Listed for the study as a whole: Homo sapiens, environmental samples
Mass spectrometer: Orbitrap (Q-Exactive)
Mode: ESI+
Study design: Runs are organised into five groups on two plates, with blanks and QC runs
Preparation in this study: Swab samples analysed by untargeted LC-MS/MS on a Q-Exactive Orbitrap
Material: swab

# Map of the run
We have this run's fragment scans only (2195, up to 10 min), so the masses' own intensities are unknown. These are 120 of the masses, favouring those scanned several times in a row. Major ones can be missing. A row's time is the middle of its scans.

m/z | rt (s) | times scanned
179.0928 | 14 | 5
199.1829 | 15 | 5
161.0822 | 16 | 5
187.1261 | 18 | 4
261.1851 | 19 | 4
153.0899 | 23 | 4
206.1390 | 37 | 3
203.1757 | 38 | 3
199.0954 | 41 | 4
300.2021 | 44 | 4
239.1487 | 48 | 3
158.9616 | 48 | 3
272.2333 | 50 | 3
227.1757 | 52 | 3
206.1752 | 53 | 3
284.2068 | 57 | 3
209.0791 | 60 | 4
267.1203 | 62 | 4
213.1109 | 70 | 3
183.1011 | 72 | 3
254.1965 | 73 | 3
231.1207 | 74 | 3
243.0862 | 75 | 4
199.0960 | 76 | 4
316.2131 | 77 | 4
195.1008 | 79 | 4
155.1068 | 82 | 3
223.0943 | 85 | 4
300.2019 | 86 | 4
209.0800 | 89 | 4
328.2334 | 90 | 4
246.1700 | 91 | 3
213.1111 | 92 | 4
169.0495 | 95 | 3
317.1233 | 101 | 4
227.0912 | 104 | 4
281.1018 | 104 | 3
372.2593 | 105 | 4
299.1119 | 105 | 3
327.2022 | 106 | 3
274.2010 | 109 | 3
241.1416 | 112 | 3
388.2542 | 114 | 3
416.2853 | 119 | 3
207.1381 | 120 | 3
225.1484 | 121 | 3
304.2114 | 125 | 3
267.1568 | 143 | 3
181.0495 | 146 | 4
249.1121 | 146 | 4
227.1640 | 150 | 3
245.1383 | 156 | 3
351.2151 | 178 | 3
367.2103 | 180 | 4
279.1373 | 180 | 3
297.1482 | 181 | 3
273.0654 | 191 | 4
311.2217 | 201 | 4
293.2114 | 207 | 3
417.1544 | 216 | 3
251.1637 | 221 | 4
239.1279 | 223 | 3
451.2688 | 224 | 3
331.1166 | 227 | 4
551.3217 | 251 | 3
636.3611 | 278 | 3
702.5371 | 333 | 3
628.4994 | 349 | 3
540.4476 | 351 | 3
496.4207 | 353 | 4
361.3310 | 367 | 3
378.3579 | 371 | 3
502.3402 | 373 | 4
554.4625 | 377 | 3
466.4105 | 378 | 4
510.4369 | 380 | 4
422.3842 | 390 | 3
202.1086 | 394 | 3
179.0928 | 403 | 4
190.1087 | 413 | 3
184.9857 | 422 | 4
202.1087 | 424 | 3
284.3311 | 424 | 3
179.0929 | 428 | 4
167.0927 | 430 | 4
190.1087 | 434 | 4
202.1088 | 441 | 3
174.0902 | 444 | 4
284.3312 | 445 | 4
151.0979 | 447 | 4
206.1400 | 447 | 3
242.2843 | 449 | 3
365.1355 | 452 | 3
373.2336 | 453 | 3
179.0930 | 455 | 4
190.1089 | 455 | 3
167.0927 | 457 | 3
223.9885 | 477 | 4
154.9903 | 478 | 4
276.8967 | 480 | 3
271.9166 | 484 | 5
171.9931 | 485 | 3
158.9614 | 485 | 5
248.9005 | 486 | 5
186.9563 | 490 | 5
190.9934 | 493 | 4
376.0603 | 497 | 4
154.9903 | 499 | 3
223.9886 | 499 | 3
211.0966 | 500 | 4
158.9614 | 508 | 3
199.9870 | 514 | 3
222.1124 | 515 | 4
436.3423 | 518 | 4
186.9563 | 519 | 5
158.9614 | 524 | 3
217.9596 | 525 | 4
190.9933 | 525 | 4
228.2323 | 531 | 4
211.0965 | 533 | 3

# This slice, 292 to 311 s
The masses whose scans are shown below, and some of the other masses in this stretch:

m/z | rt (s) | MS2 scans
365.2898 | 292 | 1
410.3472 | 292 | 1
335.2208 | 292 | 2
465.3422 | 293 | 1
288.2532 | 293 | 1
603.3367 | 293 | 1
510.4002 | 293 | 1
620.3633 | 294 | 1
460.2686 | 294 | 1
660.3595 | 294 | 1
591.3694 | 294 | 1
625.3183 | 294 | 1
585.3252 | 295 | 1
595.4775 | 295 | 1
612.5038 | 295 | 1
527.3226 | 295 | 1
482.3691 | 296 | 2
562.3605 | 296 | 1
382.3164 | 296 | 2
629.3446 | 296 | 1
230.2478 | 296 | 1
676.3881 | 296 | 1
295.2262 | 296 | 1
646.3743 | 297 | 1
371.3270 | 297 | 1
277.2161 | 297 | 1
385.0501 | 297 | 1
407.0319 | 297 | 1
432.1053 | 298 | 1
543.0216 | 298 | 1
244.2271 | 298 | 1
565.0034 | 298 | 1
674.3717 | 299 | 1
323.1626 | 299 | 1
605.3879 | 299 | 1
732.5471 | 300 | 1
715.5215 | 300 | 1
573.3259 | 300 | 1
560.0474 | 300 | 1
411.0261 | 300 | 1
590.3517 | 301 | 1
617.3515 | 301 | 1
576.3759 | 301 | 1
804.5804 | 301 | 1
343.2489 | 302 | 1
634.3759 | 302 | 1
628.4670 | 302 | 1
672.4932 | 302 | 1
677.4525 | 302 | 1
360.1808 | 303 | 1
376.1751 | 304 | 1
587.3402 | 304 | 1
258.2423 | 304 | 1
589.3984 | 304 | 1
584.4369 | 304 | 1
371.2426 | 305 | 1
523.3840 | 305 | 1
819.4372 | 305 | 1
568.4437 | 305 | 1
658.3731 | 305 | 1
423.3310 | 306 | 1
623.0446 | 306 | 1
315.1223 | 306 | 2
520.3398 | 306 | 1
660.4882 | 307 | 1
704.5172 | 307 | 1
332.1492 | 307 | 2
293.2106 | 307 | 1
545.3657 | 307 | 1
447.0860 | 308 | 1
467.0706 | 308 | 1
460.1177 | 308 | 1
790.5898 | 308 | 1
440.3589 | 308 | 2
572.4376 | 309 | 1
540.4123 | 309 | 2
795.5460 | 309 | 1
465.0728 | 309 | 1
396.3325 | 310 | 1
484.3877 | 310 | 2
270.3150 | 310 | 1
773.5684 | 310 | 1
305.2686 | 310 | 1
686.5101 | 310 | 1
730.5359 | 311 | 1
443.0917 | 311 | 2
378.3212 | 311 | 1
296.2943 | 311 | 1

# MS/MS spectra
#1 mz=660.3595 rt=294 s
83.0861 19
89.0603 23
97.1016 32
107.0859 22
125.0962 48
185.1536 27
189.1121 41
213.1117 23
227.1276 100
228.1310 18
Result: Best ion formula, uncertain: C32H54NO13+. This spectrum alone may not be enough to confirm it.
Annotated peaks:
  227.1276 C12H19O4+
  213.1117 C11H17O4+
  189.1121 C9H17O4+
  185.1536 C11H21O2+
  125.0962 C8H13O+
  107.0859 C8H11+
  97.1016 C7H13+
  89.0603 C4H9O2+
  83.0861 C6H11+

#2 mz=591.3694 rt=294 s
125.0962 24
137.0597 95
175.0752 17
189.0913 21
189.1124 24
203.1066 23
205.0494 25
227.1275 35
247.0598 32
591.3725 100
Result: Low-mass fragments fit 125.0962 C8H13O+. No confident formula. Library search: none.

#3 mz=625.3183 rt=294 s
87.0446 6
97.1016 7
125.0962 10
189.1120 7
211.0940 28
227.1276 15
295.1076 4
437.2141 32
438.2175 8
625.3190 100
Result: Best ion formula, uncertain: C30H50NaO12+.
Annotated peaks:
  625.3190 precursor
  437.2141 C21H34NaO8+
  227.1276 C12H19O4+
  211.0940 C9H16NaO4+
  189.1120 C9H17O4+
  125.0962 C8H13O+
  97.1016 C7H13+
  87.0446 C4H7O2+

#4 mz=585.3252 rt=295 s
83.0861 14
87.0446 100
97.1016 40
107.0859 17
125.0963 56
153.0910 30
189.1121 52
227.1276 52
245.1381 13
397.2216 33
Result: Best ion formula, uncertain: C30H49O11+.
Annotated peaks:
  397.2216 C21H33O7+
  245.1381 C12H21O5+
  227.1276 C12H19O4+
  189.1121 C9H17O4+
  153.0910 C9H13O2+
  125.0963 C8H13O+
  107.0859 C8H11+
  97.1016 C7H13+
  87.0446 C4H7O2+
  83.0861 C6H11+

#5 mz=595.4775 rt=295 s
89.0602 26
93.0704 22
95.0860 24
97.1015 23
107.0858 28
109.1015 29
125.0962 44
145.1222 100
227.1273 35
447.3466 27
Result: Low-mass fragments fit 125.0962 C8H13O+, 109.1015 C8H13+, 107.0858 C8H11+, 97.1015 C7H13+, 95.0860 C7H11+, 93.0704 C7H9+, 89.0602 C4H9O2+. Commonly read as 89.0602 (polyethylene glycol unit), though other structures fit. No confident formula. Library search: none.

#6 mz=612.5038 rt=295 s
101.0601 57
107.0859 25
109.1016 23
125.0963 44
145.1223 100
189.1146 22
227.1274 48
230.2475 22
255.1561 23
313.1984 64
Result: Low-mass fragments fit 145.1223 C8H17O2+, 125.0963 C8H13O+, 109.1016 C8H13+, 107.0859 C8H11+, 101.0601 C5H9O2+. No confident formula. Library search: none.

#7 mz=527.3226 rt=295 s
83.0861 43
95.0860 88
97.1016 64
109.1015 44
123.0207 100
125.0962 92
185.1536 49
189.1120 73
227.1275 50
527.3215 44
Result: Low-mass fragments fit 125.0962 C8H13O+, 109.1015 C8H13+, 97.1016 C7H13+, 95.0860 C7H11+, 83.0861 C6H11+. No confident formula. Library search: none.

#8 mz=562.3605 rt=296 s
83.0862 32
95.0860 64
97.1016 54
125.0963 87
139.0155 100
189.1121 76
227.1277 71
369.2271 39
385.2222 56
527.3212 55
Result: Best ion formula, uncertain: C28H52NO10+.
Annotated peaks:
  527.3212 C28H47O9+ (loss of H2O + NH3)
  385.2222 C20H33O7+
  369.2271 C20H33O6+
  227.1277 C12H19O4+
  189.1121 C9H17O4+
  125.0963 C8H13O+
  97.1016 C7H13+
  95.0860 C7H11+
  83.0862 C6H11+

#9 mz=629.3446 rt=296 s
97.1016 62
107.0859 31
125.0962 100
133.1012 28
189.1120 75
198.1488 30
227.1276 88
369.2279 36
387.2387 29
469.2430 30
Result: Low-mass fragments fit 133.1012 C10H13+, 125.0962 C8H13O+, 107.0859 C8H11+, 97.1016 C7H13+. No confident formula. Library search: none.

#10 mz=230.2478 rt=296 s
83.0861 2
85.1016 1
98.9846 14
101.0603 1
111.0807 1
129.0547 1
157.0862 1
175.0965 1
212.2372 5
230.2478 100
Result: Likely formula C14H31NO ([M+H]+, ion C14H32NO+).

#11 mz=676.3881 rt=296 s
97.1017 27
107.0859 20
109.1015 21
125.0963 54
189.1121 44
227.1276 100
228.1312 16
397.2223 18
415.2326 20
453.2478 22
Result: Low-mass fragments fit 125.0963 C8H13O+, 109.1015 C8H13+, 107.0859 C8H11+, 97.1017 C7H13+. Formula candidates: C33H58NO13+, score 0.17. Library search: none.

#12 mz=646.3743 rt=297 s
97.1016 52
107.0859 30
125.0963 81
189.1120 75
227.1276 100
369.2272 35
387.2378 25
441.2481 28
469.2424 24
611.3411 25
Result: Low-mass fragments fit 125.0963 C8H13O+, 107.0859 C8H11+, 97.1016 C7H13+. No confident formula. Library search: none.

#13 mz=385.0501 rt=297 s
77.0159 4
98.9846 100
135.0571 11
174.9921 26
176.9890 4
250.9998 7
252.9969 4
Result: Likely formula C12H24Cl3O5P ([M+H]+, ion C12H25Cl3O5P+).

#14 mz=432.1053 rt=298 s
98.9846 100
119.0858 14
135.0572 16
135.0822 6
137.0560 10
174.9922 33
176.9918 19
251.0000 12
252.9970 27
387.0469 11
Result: Precursor loses C2H7N to 387.0469. Low-mass fragments fit 119.0858 C9H11+. No confident formula. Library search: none.

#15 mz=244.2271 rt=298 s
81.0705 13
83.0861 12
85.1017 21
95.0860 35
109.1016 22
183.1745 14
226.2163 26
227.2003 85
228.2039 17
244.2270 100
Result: [M+H]+ of C14H29NO2; a weak lead is N-lauroylethanolamine, CCCCCCCCCCCC(=O)NCCO or something close to it. Likely class: Organonitrogen compounds.
Annotated peaks:
  244.2270 precursor
  227.2003 C14H27O2+ (loss of NH3)
  226.2163 C14H28NO+ (loss of H2O)
  183.1745 C12H23O+ (loss of C2H7NO)
  109.1016 C8H13+
  95.0860 C7H11+
  85.1017 C6H13+
  83.0861 C6H11+
  81.0705 C6H9+

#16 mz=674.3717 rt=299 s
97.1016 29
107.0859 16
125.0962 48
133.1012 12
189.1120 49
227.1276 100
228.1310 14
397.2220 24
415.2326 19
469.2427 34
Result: Low-mass fragments fit 133.1012 C10H13+, 125.0962 C8H13O+, 107.0859 C8H11+, 97.1016 C7H13+. No confident formula. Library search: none.

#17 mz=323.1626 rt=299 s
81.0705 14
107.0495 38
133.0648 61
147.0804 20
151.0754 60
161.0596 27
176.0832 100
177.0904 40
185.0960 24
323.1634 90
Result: Low-mass fragments fit 107.0495 C7H7O+, 81.0705 C6H9+. No confident formula. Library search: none.

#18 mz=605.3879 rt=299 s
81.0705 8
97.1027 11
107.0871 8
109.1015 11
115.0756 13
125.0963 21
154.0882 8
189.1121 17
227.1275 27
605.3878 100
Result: Low-mass fragments fit 125.0963 C8H13O+, 115.0756 C6H11O2+, 109.1015 C8H13+, 81.0705 C6H9+. No confident formula. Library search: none.

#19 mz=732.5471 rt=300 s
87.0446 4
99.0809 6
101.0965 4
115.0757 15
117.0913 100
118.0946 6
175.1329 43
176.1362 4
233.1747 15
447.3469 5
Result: [M+NH4]+ of C36H74O13; best candidate, uncertain: PPG (12), CC(O)COC(C)COC(C)COC(C)COC(C)COC(C)COC(C)COC(C)COC(C)COC(C)COC(C)COC(C)CO. Likely class: Organooxygen compounds.
Annotated peaks:
  233.1747 C12H25O4+
  175.1329 C9H19O3+
  117.0913 C6H13O2+
  115.0757 C6H11O2+
  101.0965 C6H13O+
  99.0809 C6H11O+
  87.0446 C4H7O2+
Ranked candidates for C36H74O13 [M+NH4]+:
  PPG (12), CC(O)COC(C)COC(C)COC(C)COC(C)COC(C)COC(C)COC(C)COC(C)COC(C)COC(C)COC(C)CO: 0.70
  OCCCOCCCOCCCOCCCOCCCOCCCOCCCOCCCOCCCOCCCOCCCOCCCO: 0.05
  none of these: 0.25

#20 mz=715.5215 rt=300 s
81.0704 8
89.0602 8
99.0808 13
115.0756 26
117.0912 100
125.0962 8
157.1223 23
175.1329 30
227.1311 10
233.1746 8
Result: Elutes with scan 19, and the two masses fit one molecule, C36H74O13, as [M+NH4]+ there and [M+H]+ here. [M+H]+ of C36H74O13; best candidate, uncertain: PPG (12), CC(O)COC(C)COC(C)COC(C)COC(C)COC(C)COC(C)COC(C)COC(C)COC(C)COC(C)COC(C)CO. Likely class: Organooxygen compounds.
Annotated peaks:
  233.1746 C12H25O4+
  175.1329 C9H19O3+
  157.1223 C9H17O2+
  125.0962 C8H13O+
  117.0912 C6H13O2+
  115.0756 C6H11O2+
  99.0808 C6H11O+
  89.0602 C4H9O2+
  81.0704 C6H9+
Ranked candidates for C36H74O13 [M+H]+:
  PPG (12), CC(O)COC(C)COC(C)COC(C)COC(C)COC(C)COC(C)COC(C)COC(C)COC(C)COC(C)COC(C)CO: 0.65
  none of these: 0.35

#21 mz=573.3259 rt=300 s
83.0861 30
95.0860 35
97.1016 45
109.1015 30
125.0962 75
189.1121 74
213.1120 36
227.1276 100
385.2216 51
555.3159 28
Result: Best ion formula, uncertain: C29H49O11+. Another ion of the same compound would help confirm this.
Annotated peaks:
  555.3159 C29H47O10+ (loss of H2O)
  385.2216 C20H33O7+
  227.1276 C12H19O4+
  213.1120 C11H17O4+
  189.1121 C9H17O4+
  125.0962 C8H13O+
  109.1015 C8H13+
  97.1016 C7H13+
  95.0860 C7H11+
  83.0861 C6H11+

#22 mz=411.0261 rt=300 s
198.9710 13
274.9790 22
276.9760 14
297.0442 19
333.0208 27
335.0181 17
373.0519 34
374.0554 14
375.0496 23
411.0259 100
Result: Precursor loses HCl to 375.0496. No confident formula. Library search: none.

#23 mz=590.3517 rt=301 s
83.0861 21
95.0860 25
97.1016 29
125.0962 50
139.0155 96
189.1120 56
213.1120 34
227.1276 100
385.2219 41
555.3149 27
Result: Best ion formula, uncertain: C29H52NO11+. A better scan would help confirm this.
Annotated peaks:
  555.3149 C29H47O10+ (loss of H2O + NH3)
  385.2219 C20H33O7+
  227.1276 C12H19O4+
  213.1120 C11H17O4+
  189.1120 C9H17O4+
  125.0962 C8H13O+
  97.1016 C7H13+
  95.0860 C7H11+
  83.0861 C6H11+

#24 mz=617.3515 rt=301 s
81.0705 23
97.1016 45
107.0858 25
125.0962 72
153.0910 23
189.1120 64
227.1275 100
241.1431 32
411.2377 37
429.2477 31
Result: Best ion formula, uncertain: C31H53O12+.
Annotated peaks:
  429.2477 C22H37O8+
  411.2377 C22H35O7+
  241.1431 C13H21O4+
  227.1275 C12H19O4+
  189.1120 C9H17O4+
  153.0910 C9H13O2+
  125.0962 C8H13O+
  107.0858 C8H11+
  97.1016 C7H13+
  81.0705 C6H9+

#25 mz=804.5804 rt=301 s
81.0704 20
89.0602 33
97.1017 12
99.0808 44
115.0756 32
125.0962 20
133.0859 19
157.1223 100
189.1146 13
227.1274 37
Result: Low-mass fragments fit 157.1223 C9H17O2+, 133.0859 C6H13O3+, 125.0962 C8H13O+, 115.0756 C6H11O2+, 99.0808 C6H11O+, 97.1017 C7H13+, 89.0602 C4H9O2+, 81.0704 C6H9+. Commonly read as 133.0859 (polyethylene glycol unit), 89.0602 (polyethylene glycol unit), though other structures fit. No confident formula. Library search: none.

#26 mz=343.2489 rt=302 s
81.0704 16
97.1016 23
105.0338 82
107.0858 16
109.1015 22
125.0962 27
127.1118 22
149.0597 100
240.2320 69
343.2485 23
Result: Likely formula C19H34O5 ([M+H]+, ion C19H35O5+).
Annotated peaks:
  343.2485 precursor
  149.0597 C9H9O2+
  127.1118 C8H15O+
  125.0962 C8H13O+
  109.1015 C8H13+
  107.0858 C8H11+
  105.0338 C7H5O+
  97.1016 C7H13+
  81.0704 C6H9+

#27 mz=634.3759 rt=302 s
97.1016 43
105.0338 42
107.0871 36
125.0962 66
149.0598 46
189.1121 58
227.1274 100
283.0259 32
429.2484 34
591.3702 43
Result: Best ion formula, uncertain: C31H56NO12+.
Annotated peaks:
  429.2484 C22H37O8+
  227.1274 C12H19O4+
  189.1121 C9H17O4+
  149.0598 C9H9O2+
  125.0962 C8H13O+
  105.0338 C7H5O+
  97.1016 C7H13+

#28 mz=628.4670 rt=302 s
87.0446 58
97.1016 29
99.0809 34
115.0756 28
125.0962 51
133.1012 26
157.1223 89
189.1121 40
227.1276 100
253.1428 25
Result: Low-mass fragments fit 157.1223 C9H17O2+, 133.1012 C10H13+, 125.0962 C8H13O+, 115.0756 C6H11O2+, 99.0809 C6H11O+, 97.1016 C7H13+, 87.0446 C4H7O2+. Formula candidates: C35H67NO6P+, score 0.10. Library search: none.

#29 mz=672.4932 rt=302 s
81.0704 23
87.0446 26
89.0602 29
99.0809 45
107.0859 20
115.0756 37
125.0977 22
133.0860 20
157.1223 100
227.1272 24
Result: Best ion formula, uncertain: C33H70NO12+. A better scan would help confirm this.
Annotated peaks:
  227.1272 C12H19O4+
  157.1223 C9H17O2+
  133.0860 C6H13O3+
  115.0756 C6H11O2+
  107.0859 C8H11+
  99.0809 C6H11O+
  89.0602 C4H9O2+
  87.0446 C4H7O2+
  81.0704 C6H9+

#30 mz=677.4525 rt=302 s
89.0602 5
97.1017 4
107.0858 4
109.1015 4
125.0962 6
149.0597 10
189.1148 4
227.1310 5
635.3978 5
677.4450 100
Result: Low-mass fragments fit 125.0962 C8H13O+, 109.1015 C8H13+, 107.0858 C8H11+, 97.1017 C7H13+, 89.0602 C4H9O2+. Commonly read as 89.0602 (polyethylene glycol unit), though other structures fit. No confident formula. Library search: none.

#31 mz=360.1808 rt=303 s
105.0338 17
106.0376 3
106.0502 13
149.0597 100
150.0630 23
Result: Best ion formula, uncertain: C20H26NO5+.
Annotated peaks:
  149.0597 C9H9O2+
  106.0502 C3H8NO3+
  105.0338 C7H5O+

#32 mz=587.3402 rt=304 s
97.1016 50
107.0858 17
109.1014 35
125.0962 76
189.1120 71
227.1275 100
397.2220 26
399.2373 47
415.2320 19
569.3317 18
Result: Best ion formula, uncertain: C30H51O11+.
Annotated peaks:
  569.3317 C30H49O10+ (loss of H2O)
  415.2320 C21H35O8+
  399.2373 C21H35O7+
  397.2220 C21H33O7+
  227.1275 C12H19O4+
  189.1120 C9H17O4+
  125.0962 C8H13O+
  109.1014 C8H13+
  107.0858 C8H11+
  97.1016 C7H13+

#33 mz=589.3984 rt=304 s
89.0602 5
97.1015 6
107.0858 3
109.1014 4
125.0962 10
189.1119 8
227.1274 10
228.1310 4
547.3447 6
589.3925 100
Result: Low-mass fragments fit 125.0962 C8H13O+, 109.1014 C8H13+, 107.0858 C8H11+, 97.1015 C7H13+, 89.0602 C4H9O2+. Commonly read as 89.0602 (polyethylene glycol unit), though other structures fit. No confident formula. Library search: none.

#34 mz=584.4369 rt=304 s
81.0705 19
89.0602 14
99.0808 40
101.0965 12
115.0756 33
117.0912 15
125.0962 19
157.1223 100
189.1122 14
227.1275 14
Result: Best ion formula, uncertain: C29H62NO10+. Another ion of the same compound would help confirm this.
Annotated peaks:
  227.1275 C12H19O4+
  189.1122 C9H17O4+
  157.1223 C9H17O2+
  125.0962 C8H13O+
  117.0912 C6H13O2+
  115.0756 C6H11O2+
  101.0965 C6H13O+
  99.0808 C6H11O+
  89.0602 C4H9O2+
  81.0705 C6H9+

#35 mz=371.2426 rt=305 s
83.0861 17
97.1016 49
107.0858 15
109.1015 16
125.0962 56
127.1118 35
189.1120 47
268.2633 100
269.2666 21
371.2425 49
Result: Likely formula C20H34O6 ([M+H]+, ion C20H35O6+).
Annotated peaks:
  371.2425 precursor
  189.1120 C9H17O4+
  127.1118 C8H15O+
  125.0962 C8H13O+
  109.1015 C8H13+
  107.0858 C8H11+
  97.1016 C7H13+
  83.0861 C6H11+

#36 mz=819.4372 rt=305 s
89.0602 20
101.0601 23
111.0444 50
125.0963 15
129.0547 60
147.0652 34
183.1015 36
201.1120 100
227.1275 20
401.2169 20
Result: Best ion formula, uncertain: C40H67O17+. Another ion of the same compound would help confirm this.
Annotated peaks:
  401.2169 C20H33O8+
  227.1275 C12H19O4+
  201.1120 C10H17O4+
  183.1015 C10H15O3+
  147.0652 C6H11O4+
  129.0547 C6H9O3+
  125.0963 C8H13O+
  111.0444 C6H7O2+
  101.0601 C5H9O2+
  89.0602 C4H9O2+

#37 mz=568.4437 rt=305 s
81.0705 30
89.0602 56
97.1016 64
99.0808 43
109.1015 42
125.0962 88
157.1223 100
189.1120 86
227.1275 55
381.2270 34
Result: Best ion formula, uncertain: C29H62NO9+. This spectrum alone may not be enough to confirm it.
Annotated peaks:
  227.1275 C12H19O4+
  189.1120 C9H17O4+
  157.1223 C9H17O2+
  125.0962 C8H13O+
  109.1015 C8H13+
  99.0808 C6H11O+
  97.1016 C7H13+
  89.0602 C4H9O2+
  81.0705 C6H9+
Ranked candidates for C29H58O9 [M+NH4]+:
  CCCCCCCCCCCCCOCCOCCOCCOCCOCCOCCOCCC(=O)OC: 0.06
  CCCCCCCCCCCCOCCOCCOCCOCCOCCOCCOCCC(=O)OCC: 0.05
  none of these: 0.89

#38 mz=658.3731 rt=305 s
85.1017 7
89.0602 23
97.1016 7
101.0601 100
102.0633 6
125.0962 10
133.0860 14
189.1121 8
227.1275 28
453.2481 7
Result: Low-mass fragments fit 133.0860 C6H13O3+, 125.0962 C8H13O+, 101.0601 C5H9O2+, 97.1016 C7H13+, 89.0602 C4H9O2+, 85.1017 C6H13+. Commonly read as 89.0602 (polyethylene glycol unit), though other structures fit. No confident formula. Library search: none.

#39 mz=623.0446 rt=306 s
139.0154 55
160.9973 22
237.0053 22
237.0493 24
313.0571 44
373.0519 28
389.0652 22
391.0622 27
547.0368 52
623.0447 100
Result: No confident formula. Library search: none.

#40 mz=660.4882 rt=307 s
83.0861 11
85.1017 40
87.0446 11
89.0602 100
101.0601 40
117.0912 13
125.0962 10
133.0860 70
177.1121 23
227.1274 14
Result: [M+NH4]+ of C32H66O12; a weak lead is CCCCCCCCCCOCCOCCOCCOCCOCCOCCOCCOCCOCCOCCOCCO or something close to it. Likely class: Organooxygen compounds.
Annotated peaks:
  227.1274 C12H19O4+
  177.1121 C8H17O4+
  133.0860 C6H13O3+
  125.0962 C8H13O+
  117.0912 C6H13O2+
  101.0601 C5H9O2+
  89.0602 C4H9O2+
  87.0446 C4H7O2+
  85.1017 C6H13+
  83.0861 C6H11+
Ranked candidates for C32H66O12 [M+NH4]+:
  CCCCCCCCCCOCCOCCOCCOCCOCCOCCOCCOCCOCCOCCOCCO: 0.37
  none of these: 0.63

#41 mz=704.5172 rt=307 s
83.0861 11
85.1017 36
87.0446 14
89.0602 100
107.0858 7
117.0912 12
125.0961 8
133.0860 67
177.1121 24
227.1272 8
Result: Likely formula C34H70O13 ([M+NH4]+, ion C34H74NO13+). A better scan would help confirm this.
Annotated peaks:
  227.1272 C12H19O4+
  177.1121 C8H17O4+
  133.0860 C6H13O3+
  125.0961 C8H13O+
  117.0912 C6H13O2+
  107.0858 C8H11+
  89.0602 C4H9O2+
  87.0446 C4H7O2+
  85.1017 C6H13+
  83.0861 C6H11+
Ranked candidates for C34H70O13 [M+NH4]+:
  CCCCCCCCCCOCCOCCOCCOCCOCCOCCOCCOCCOCCOCCOCCOCCO: 0.38
  none of these: 0.62

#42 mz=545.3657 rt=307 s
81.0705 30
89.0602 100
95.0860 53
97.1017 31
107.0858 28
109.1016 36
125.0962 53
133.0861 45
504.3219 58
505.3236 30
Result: Likely formula C27H54O9 ([M+Na]+, ion C27H54NaO9+). Likely class: Organooxygen compounds. Another ion of the same compound would help confirm this.
Annotated peaks:
  133.0861 C6H13O3+
  125.0962 C8H13O+
  109.1016 C8H13+
  107.0858 C8H11+
  97.1017 C7H13+
  95.0860 C7H11+
  89.0602 C4H9O2+
  81.0705 C6H9+

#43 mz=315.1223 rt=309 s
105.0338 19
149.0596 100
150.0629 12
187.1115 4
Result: Likely Diethylene glycol dibenzoate, O=C(OCCOCCOC(=O)c1ccccc1)c1ccccc1 or a close isomer (C18H18O5, [M+H]+).
Annotated peaks:
  149.0596 C9H9O2+
  105.0338 C7H5O+
Ranked candidates for C18H18O5 [M+H]+:
  Diethylene glycol dibenzoate, O=C(OCCOCCOC(=O)c1ccccc1)c1ccccc1: 0.42
  none of these: 0.58

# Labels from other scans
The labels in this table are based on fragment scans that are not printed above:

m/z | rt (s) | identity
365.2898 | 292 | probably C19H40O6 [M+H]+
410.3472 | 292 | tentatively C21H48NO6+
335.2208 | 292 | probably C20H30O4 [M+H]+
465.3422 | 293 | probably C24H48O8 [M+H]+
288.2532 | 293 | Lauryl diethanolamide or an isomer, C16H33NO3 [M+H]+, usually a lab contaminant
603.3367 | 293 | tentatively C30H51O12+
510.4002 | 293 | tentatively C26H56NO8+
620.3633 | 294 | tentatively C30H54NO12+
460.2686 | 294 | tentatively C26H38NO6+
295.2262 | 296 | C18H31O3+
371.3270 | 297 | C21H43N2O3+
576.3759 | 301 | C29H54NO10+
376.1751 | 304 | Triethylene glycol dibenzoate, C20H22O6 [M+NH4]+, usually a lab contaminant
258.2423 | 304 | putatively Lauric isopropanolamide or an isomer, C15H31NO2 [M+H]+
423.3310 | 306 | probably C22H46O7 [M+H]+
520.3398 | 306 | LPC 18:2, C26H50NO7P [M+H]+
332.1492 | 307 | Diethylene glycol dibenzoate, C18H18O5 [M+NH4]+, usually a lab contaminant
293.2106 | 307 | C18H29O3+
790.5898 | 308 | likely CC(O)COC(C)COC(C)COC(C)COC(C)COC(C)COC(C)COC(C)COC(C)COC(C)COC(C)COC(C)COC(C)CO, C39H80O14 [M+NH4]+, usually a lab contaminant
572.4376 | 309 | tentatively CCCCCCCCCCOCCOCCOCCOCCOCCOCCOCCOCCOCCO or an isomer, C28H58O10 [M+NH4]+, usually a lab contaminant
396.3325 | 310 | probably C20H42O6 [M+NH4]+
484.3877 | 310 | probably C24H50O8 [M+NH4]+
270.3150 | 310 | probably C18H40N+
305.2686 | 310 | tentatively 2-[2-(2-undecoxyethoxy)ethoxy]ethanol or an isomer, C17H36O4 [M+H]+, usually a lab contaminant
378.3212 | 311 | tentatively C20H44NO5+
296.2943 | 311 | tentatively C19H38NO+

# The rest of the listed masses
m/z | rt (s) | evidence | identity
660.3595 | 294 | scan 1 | tentatively C32H54NO13+
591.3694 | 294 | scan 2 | unlabelled
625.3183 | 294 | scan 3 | tentatively C30H50NaO12+
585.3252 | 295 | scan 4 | tentatively C30H49O11+
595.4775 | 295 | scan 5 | unlabelled
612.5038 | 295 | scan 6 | unlabelled
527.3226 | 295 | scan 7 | unlabelled
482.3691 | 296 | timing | probably [M+NH4]+ of the molecule that gives 465.3422 (C24H48O8)
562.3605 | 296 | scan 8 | tentatively C28H52NO10+
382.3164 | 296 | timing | probably [M+NH4]+ of the molecule that gives 365.2898 (C19H40O6)
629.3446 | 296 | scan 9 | unlabelled
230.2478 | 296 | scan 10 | probably C14H31NO [M+H]+
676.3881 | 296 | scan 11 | unlabelled
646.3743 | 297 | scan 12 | unlabelled
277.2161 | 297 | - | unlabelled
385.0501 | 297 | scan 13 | probably C12H24Cl3O5P [M+H]+
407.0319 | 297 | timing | probably [M+Na]+ of the molecule that gives 385.0501 (C12H24Cl3O5P)
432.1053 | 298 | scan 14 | unlabelled
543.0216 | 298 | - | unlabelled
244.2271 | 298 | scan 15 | tentatively N-lauroylethanolamine or an isomer, C14H29NO2 [M+H]+
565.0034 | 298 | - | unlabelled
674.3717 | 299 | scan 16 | unlabelled
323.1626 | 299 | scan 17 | unlabelled
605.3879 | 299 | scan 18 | unlabelled
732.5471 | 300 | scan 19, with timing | probably [M+NH4]+ of the molecule that gives 715.5215 (tentatively PPG (12)), usually a lab contaminant
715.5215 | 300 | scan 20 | tentatively PPG (12), C36H74O13 [M+H]+, usually a lab contaminant
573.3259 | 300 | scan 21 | tentatively C29H49O11+
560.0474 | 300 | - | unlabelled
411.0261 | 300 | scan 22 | unlabelled
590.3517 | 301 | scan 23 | tentatively C29H52NO11+
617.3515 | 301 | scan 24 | tentatively C31H53O12+
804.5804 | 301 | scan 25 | unlabelled
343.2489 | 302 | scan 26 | probably C19H34O5 [M+H]+
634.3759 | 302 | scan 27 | tentatively C31H56NO12+
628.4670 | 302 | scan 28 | unlabelled
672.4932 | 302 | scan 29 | tentatively C33H70NO12+
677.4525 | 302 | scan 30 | unlabelled
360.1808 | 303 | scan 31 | tentatively C20H26NO5+
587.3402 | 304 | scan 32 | tentatively C30H51O11+
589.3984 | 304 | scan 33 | unlabelled
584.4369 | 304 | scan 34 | tentatively C29H62NO10+
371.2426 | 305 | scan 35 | probably C20H34O6 [M+H]+
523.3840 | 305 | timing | probably [M+H]+ of the molecule that gives 545.3657 (C27H54O9)
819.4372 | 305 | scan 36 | tentatively C40H67O17+
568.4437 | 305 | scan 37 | tentatively C29H62NO9+
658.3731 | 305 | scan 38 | unlabelled
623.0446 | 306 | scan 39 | unlabelled
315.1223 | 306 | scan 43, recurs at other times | likely Diethylene glycol dibenzoate or an isomer, C18H18O5 [M+H]+, usually a lab contaminant (perhaps background, or a peak's tail)
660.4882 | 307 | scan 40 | tentatively CCCCCCCCCCOCCOCCOCCOCCOCCOCCOCCOCCOCCOCCOCCO or an isomer, C32H66O12 [M+NH4]+, usually a lab contaminant
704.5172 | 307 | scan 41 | probably C34H70O13 [M+NH4]+
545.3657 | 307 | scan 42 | probably C27H54O9 [M+Na]+
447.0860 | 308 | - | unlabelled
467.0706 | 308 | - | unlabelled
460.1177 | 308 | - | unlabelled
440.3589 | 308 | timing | probably [M+NH4]+ of the molecule that gives 423.3310 (C22H46O7)
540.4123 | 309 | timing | probably [M+NH4]+ of the molecule that gives 545.3657 (C27H54O9)
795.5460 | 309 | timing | probably [M+Na]+ of the molecule that gives 790.5898 (C39H80O14), usually a lab contaminant
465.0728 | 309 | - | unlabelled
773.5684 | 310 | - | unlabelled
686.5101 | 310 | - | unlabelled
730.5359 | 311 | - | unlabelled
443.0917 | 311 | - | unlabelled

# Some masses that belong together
- At 292 s, 2 masses probably come from one molecule, C19H40O6: 365.2898 [M+H]+ and 382.3164 [M+NH4]+.
- At 293 s, 2 masses probably come from one molecule, C24H48O8: 465.3422 [M+H]+ and 482.3691 [M+NH4]+.
- At 297 s, 2 masses probably come from one molecule, C12H24Cl3O5P: 385.0501 [M+H]+ and 407.0319 [M+Na]+.
- At 300 s, 2 masses probably come from one molecule, tentatively PPG (12) (C36H74O13), usually a lab contaminant: 715.5215 [M+H]+ and 732.5471 [M+NH4]+.
- At 306 s, 2 masses probably come from one molecule, C22H46O7: 423.3310 [M+H]+ and 440.3589 [M+NH4]+.
- At 307 s, 3 masses probably come from one molecule, C27H54O9: 545.3657 [M+Na]+, 523.3840 [M+H]+ and 540.4123 [M+NH4]+.
- At 308 s, 2 masses probably come from one molecule, likely CC(O)COC(C)COC(C)COC(C)COC(C)COC(C)COC(C)COC(C)COC(C)COC(C)COC(C)COC(C)COC(C)CO (C39H80O14), usually a lab contaminant: 790.5898 [M+NH4]+ and 795.5460 [M+Na]+.